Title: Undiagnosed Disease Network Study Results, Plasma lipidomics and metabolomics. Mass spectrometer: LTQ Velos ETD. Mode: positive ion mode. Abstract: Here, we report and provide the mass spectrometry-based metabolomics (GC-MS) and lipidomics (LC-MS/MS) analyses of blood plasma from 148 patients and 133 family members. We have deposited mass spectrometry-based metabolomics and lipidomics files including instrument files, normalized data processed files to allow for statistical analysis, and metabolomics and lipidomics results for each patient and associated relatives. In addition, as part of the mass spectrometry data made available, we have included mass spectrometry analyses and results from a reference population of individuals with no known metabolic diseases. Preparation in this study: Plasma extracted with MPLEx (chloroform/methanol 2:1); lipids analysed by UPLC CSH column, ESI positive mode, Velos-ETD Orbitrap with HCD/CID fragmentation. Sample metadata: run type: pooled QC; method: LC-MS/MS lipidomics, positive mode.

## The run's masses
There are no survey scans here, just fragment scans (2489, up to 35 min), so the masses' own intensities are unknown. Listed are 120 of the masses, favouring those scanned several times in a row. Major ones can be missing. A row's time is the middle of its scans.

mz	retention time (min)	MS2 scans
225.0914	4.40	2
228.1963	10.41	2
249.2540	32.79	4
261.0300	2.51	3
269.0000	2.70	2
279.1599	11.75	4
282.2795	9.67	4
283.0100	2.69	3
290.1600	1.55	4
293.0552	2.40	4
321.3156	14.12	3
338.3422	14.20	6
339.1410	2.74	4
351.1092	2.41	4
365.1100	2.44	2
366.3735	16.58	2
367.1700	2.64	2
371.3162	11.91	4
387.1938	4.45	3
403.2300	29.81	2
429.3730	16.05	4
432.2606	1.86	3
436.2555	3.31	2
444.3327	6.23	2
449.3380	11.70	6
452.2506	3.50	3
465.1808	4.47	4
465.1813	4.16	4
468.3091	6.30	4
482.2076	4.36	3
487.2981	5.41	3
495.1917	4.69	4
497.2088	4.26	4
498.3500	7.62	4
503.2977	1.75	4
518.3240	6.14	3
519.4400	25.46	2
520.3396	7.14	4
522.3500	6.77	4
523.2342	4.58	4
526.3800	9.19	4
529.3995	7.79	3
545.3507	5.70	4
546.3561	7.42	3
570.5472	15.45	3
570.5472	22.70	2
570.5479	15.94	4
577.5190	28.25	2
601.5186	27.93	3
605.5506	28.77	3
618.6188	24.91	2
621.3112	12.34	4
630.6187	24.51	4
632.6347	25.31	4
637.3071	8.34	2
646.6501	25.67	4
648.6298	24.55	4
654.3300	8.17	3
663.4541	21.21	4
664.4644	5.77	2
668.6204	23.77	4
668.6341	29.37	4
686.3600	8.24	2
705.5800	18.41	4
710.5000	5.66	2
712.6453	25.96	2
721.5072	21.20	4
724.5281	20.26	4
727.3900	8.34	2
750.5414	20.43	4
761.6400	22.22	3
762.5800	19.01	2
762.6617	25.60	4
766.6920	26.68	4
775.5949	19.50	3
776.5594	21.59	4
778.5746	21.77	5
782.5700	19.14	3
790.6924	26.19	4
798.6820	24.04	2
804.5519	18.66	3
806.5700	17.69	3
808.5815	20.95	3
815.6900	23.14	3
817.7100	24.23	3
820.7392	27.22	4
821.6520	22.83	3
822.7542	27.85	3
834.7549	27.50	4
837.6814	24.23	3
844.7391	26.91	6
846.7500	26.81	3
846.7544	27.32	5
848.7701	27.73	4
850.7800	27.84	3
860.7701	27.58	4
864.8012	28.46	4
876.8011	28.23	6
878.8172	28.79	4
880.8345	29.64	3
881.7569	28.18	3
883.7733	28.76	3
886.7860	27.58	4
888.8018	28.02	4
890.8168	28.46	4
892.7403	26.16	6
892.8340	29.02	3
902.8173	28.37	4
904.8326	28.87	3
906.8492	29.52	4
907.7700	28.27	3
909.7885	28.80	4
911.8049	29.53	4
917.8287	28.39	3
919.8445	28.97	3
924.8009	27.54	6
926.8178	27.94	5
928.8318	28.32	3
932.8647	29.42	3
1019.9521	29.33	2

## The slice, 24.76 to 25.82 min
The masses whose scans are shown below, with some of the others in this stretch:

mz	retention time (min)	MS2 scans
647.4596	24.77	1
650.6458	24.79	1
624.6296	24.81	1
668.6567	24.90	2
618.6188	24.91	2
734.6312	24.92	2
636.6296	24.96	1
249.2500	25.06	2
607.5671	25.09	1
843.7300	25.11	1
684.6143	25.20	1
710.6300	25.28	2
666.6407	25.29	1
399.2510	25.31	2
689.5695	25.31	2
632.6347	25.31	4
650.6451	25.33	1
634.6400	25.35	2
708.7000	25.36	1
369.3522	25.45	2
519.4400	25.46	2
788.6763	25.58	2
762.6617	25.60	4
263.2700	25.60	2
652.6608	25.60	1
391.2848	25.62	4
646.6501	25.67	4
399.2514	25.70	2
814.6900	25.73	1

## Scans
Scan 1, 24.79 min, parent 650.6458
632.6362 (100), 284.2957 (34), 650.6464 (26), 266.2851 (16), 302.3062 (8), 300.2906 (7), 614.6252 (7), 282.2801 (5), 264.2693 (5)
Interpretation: Tentatively the lipid Cer 42:1;O2 (C42H83NO3, [M+H]+). Estimated probability 0.67.
Annotated peaks: 650.6464 C42H84NO3+ precursor; 632.6362 C42H82NO2+ (loss of H2O); 614.6252 C42H80NO+ (loss of 2 H2O); 302.3062 C18H40NO2+; 300.2906 C18H38NO2+; 284.2957 C18H38NO+; 282.2801 C18H36NO+; 266.2851 C18H36N+; 264.2693 C18H34N+

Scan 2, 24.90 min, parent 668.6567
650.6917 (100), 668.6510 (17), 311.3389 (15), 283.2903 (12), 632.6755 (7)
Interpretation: Reads as inorganic or metal-containing ion. Estimated probability 0.80.

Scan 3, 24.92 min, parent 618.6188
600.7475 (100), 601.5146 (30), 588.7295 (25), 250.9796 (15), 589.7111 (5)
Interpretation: Ion formula C41H80NO2+; adduct and structure open. This scan alone may not settle the call. Some main peaks are unassigned, so the spectrum may be mixed.

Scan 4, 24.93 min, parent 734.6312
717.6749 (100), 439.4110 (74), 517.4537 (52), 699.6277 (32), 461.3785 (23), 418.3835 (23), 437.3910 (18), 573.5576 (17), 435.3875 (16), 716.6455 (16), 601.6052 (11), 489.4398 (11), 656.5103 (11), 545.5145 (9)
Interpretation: Ion formula C45H84NO6+; adduct and structure open. This scan alone may not settle the call.

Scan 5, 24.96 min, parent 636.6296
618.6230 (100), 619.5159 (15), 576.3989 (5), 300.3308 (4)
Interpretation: Ion formula C41H82NO3+; adduct and structure open.

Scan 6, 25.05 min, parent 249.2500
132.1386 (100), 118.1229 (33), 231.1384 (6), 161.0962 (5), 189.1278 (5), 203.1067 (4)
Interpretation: No formula scored well. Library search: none.

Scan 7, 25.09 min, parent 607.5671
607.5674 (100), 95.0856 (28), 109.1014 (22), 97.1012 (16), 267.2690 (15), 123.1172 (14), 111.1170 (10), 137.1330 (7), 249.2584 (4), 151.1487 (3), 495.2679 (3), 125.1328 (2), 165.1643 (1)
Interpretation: Ion formula C39H75O4+; adduct and structure open. Estimated probability 1.00.
Annotated peaks: 607.5674 C39H75O4+ precursor; 267.2690 C18H35O+; 249.2584 C18H33+; 165.1643 C12H21+; 151.1487 C11H19+; 137.1330 C10H17+; 125.1328 C9H17+; 123.1172 C9H15+; 111.1170 C8H15+; 109.1014 C8H13+; 97.1012 C7H13+; 95.0856 C7H11+

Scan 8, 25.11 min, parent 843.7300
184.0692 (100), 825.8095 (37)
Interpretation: Ion formula probably C49H100N2O6P+.

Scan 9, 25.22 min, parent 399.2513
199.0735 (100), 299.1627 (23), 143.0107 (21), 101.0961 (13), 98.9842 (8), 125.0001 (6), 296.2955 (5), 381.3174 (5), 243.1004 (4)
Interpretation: Tentative: Tri(butoxyethyl)phosphate (C18H39O7P, [M+H]+), CCCCOCCOP(=O)(OCCOCCCC)OCCOCCCC, or a close isomer.
Annotated peaks: 299.1627 C12H28O6P+; 243.1004 C8H20O6P+; 199.0735 C6H16O5P+; 143.0107 C2H8O5P+; 125.0001 C2H6O4P+; 101.0961 C6H13O+; 98.9842 H4O4P+

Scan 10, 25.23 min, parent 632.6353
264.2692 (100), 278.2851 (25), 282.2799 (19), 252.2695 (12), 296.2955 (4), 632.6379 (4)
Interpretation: Cer 18:1;O2/24:0, C42H83NO3, [M+H-H2O]+; ceramide by its class-specific fragments.
Annotated peaks: 632.6379 C42H82NO2+ precursor; 296.2955 C19H38NO+; 282.2799 C18H36NO+; 278.2851 C19H36N+; 264.2692 C18H34N+; 252.2695 C17H34N+

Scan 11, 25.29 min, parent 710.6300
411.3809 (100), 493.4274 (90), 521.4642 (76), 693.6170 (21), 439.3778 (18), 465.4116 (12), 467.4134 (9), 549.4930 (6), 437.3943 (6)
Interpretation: triacylglycerol; TG 40:1; C43H80O6; [M+NH4]+. Only the total of carbons and double bonds is known.
Annotated peaks: 493.4274 C31H57O4+; 439.3778 C27H51O4+

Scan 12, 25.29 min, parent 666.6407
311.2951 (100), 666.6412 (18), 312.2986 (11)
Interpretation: Ion formula probably C42H84NO4+. Estimated probability 0.64.
Annotated peaks: 666.6412 C42H84NO4+ precursor; 311.2951 C20H39O2+

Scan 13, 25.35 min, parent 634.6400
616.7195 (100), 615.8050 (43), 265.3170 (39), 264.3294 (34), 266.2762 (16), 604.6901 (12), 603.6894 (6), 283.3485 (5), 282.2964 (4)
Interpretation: Ion formula probably C42H82NO2+. The selected precursor is its M+2 isotope peak.

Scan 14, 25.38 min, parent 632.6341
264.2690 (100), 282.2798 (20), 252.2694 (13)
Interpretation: ceramide; Cer 18:1;O2/24:0; C42H83NO3; [M+H-H2O]+.
Annotated peaks: 282.2798 C18H36NO+; 264.2690 C18H34N+; 252.2694 C17H34N+

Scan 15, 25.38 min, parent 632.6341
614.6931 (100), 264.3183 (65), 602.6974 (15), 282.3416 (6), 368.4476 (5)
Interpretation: Ion formula probably C42H82NO2+. This scan alone may not settle the call. Some main peaks are unassigned, so the spectrum may be mixed.

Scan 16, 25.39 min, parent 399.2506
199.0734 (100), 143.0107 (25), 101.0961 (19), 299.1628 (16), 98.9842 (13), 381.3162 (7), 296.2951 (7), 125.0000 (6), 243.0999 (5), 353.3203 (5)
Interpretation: C18H39O7P, seen as [M+H]+; assigned to Tri(butoxyethyl)phosphate, CCCCOCCOP(=O)(OCCOCCCC)OCCOCCCC. Estimated probability 0.91.
Annotated peaks: 299.1628 C12H28O6P+ from *OP(=O)(OCCOCCCC)OCCOCCCC; 243.0999 C8H20O6P+; 199.0734 C6H16O5P+; 143.0107 C2H8O5P+; 125.0000 C2H6O4P+; 101.0961 C6H13O+ from *CCOCCCC; 98.9842 H4O4P+
Candidates for C18H39O7P [M+H]+, with the chance of each: Tri(butoxyethyl)phosphate, CCCCOCCOP(=O)(OCCOCCCC)OCCOCCCC 0.91; none of these 0.09

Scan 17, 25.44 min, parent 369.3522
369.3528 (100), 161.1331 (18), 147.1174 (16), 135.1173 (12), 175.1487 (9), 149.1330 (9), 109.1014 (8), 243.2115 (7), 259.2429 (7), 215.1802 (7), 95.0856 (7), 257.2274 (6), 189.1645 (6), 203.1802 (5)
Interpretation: Ion formula C27H45+; adduct and structure open. Estimated probability 1.00.
Annotated peaks: 369.3528 C27H45+ precursor; 259.2429 C19H31+; 257.2274 C19H29+; 243.2115 C18H27+; 215.1802 C16H23+; 203.1802 C15H23+; 189.1645 C14H21+; 175.1487 C13H19+; 161.1331 C12H17+; 149.1330 C11H17+; 147.1174 C11H15+; 135.1173 C10H15+; 109.1014 C8H13+; 95.0856 C7H11+

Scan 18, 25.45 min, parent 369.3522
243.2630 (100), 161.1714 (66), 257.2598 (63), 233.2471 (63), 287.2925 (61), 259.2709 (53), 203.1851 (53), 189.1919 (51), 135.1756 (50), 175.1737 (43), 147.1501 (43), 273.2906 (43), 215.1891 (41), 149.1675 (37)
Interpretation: Ion formula C27H45+; adduct and structure open. This scan alone may not settle the call. Some main peaks are unassigned, so the spectrum may be mixed.

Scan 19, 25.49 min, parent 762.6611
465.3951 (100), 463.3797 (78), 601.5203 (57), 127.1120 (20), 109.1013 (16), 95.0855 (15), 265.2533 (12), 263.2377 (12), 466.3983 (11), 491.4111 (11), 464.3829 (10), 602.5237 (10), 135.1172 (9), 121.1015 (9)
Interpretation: Level 3: TG 44:3 | C47H84O6 | [M+NH4]+. Sum composition; the individual chains are not resolved.
Annotated peaks: 601.5203 C39H69O4+; 491.4111 C31H55O4+; 465.3951 C29H53O4+; 463.3797 C29H51O4+; 265.2533 C18H33O+; 263.2377 C18H31O+; 135.1172 C10H15+; 127.1120 C8H15O+; 121.1015 C9H13+; 109.1013 C8H13+; 95.0855 C7H11+

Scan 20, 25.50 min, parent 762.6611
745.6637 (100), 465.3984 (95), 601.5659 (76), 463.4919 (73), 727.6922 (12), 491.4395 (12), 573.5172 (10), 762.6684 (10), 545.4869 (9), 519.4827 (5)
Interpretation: Ion formula C47H88NO6+; adduct and structure open.

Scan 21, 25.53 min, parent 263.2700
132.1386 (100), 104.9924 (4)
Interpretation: Ion formula probably C14H35N2O2+. Estimated probability 0.74.
Annotated peaks: 132.1386 C7H18NO+

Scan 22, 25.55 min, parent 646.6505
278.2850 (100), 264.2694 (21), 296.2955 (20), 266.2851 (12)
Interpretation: Ion formula C43H84NO2+; adduct and structure open. Estimated probability 0.99.
Annotated peaks: 296.2955 C19H38NO+; 278.2850 C19H36N+; 266.2851 C18H36N+; 264.2694 C18H34N+

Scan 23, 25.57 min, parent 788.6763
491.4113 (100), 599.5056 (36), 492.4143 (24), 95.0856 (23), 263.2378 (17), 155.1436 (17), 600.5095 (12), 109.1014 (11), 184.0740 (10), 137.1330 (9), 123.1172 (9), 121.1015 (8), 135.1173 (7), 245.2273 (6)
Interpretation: Level 3: TG 46:4 | C49H86O6 | [M+NH4]+.
Annotated peaks: 599.5056 C39H67O4+; 491.4113 C31H55O4+; 263.2378 C18H31O+; 245.2273 C18H29+; 155.1436 C10H19O+; 137.1330 C10H17+; 135.1173 C10H15+; 123.1172 C9H15+; 121.1015 C9H13+; 109.1014 C8H13+; 95.0856 C7H11+

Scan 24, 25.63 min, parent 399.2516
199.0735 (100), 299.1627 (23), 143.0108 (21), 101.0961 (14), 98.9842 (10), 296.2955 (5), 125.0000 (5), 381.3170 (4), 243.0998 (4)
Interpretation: [M+H]+ of C18H39O7P. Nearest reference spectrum Tri(butoxyethyl)phosphate, CCCCOCCOP(=O)(OCCOCCCC)OCCOCCCC; the fit is partial, so an isomer is as likely.
Annotated peaks: 299.1627 C12H28O6P+; 243.0998 C8H20O6P+; 199.0735 C6H16O5P+; 143.0108 C2H8O5P+; 125.0000 C2H6O4P+; 101.0961 C6H13O+; 98.9842 H4O4P+

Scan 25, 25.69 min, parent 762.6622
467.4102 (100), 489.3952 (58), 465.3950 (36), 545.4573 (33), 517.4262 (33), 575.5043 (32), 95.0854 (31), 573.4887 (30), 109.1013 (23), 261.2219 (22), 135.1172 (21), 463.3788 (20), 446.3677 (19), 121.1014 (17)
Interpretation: Lipid: TG 44:3 (C47H84O6, [M+NH4]+). Only the total of carbons and double bonds is known.
Annotated peaks: 575.5043 C37H67O4+; 573.4887 C37H65O4+; 545.4573 C35H61O4+; 517.4262 C33H57O4+; 489.3952 C31H53O4+; 467.4102 C29H55O4+; 465.3950 C29H53O4+; 463.3788 C29H51O4+; 261.2219 C18H29O+; 135.1172 C10H15+; 121.1014 C9H13+; 109.1013 C8H13+; 95.0854 C7H11+

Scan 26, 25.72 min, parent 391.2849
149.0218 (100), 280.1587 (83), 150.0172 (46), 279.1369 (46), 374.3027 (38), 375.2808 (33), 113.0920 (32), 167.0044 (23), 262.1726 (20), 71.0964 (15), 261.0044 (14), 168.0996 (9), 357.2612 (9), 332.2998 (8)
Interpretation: Ion formula probably C24H39O4+. Some main peaks are unassigned, so the spectrum may be mixed.

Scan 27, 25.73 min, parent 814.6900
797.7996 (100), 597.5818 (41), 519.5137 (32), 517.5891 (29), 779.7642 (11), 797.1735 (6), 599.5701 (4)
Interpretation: Ion formula probably C51H92NO6+. This scan alone may not settle the call. Some main peaks are unassigned, so the spectrum may be mixed.

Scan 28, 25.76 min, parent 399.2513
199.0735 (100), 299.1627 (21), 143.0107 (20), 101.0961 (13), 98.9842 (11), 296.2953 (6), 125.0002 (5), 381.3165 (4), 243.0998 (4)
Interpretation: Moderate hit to Tri(butoxyethyl)phosphate, CCCCOCCOP(=O)(OCCOCCCC)OCCOCCCC; C18H39O7P as [M+H]+. The formula is firmer than the structure.
Annotated peaks: 299.1627 C12H28O6P+; 243.0998 C8H20O6P+; 199.0735 C6H16O5P+; 143.0107 C2H8O5P+; 125.0002 C2H6O4P+; 101.0961 C6H13O+; 98.9842 H4O4P+

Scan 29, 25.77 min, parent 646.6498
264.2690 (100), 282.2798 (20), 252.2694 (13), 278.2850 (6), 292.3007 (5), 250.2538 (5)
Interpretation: [M+H-H2O]+ of Cer 18:1;O2/25:0, C43H85NO3 (rule-based lipid annotation).
Annotated peaks: 292.3007 C20H38N+; 282.2798 C18H36NO+; 278.2850 C19H36N+; 264.2690 C18H34N+; 252.2694 C17H34N+; 250.2538 C17H32N+

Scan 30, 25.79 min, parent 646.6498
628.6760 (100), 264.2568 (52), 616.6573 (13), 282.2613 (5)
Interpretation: Ion formula probably C43H84NO2+. This scan alone may not settle the call. Some main peaks are unassigned, so the spectrum may be mixed.

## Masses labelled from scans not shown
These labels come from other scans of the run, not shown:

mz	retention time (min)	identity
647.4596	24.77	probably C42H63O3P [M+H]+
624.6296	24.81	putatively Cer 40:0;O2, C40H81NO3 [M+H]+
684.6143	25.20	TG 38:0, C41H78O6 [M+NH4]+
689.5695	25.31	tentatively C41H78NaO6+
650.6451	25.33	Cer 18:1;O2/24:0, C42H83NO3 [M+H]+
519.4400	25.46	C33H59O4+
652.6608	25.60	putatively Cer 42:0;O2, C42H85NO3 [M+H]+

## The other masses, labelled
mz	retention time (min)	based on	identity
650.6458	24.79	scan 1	tentatively Cer 42:1;O2, C42H83NO3 [M+H]+
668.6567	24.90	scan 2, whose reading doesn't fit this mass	unknown
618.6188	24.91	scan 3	probably C41H80NO2+ (the spectrum may be mixed)
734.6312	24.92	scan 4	probably C45H84NO6+
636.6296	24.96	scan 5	probably C41H82NO3+
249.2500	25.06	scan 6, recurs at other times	unknown (perhaps background, or a peak's tail)
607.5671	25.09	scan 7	C39H75O4+
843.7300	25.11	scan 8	tentatively C49H100N2O6P+
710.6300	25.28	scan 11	TG 40:1, C43H80O6 [M+NH4]+
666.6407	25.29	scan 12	tentatively C42H84NO4+
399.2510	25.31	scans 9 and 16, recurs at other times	Tri(butoxyethyl)phosphate, C18H39O7P [M+H]+, usually a lab contaminant (perhaps background, or a peak's tail)
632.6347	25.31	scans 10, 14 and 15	Cer 18:1;O2/24:0, C42H83NO3 [M+H-H2O]+
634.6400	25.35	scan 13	perhaps an isotope peak of C42H82NO2+
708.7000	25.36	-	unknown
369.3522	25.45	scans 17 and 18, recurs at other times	C27H45+ (perhaps background, or a peak's tail)
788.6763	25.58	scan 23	TG 46:4, C49H86O6 [M+NH4]+
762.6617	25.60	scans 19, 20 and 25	TG 44:3, C47H84O6 [M+NH4]+
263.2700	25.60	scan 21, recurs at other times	tentatively C14H35N2O2+ (perhaps background, or a peak's tail)
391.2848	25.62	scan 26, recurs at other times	tentatively C24H39O4+ (the spectrum may be mixed) (perhaps background, or a peak's tail)
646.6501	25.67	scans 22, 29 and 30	Cer 18:1;O2/25:0, C43H85NO3 [M+H-H2O]+
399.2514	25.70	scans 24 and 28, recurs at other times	tentatively Tri(butoxyethyl)phosphate or an isomer, C18H39O7P [M+H]+, usually a lab contaminant (perhaps background, or a peak's tail)
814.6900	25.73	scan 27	tentatively C51H92NO6+ (the spectrum may be mixed)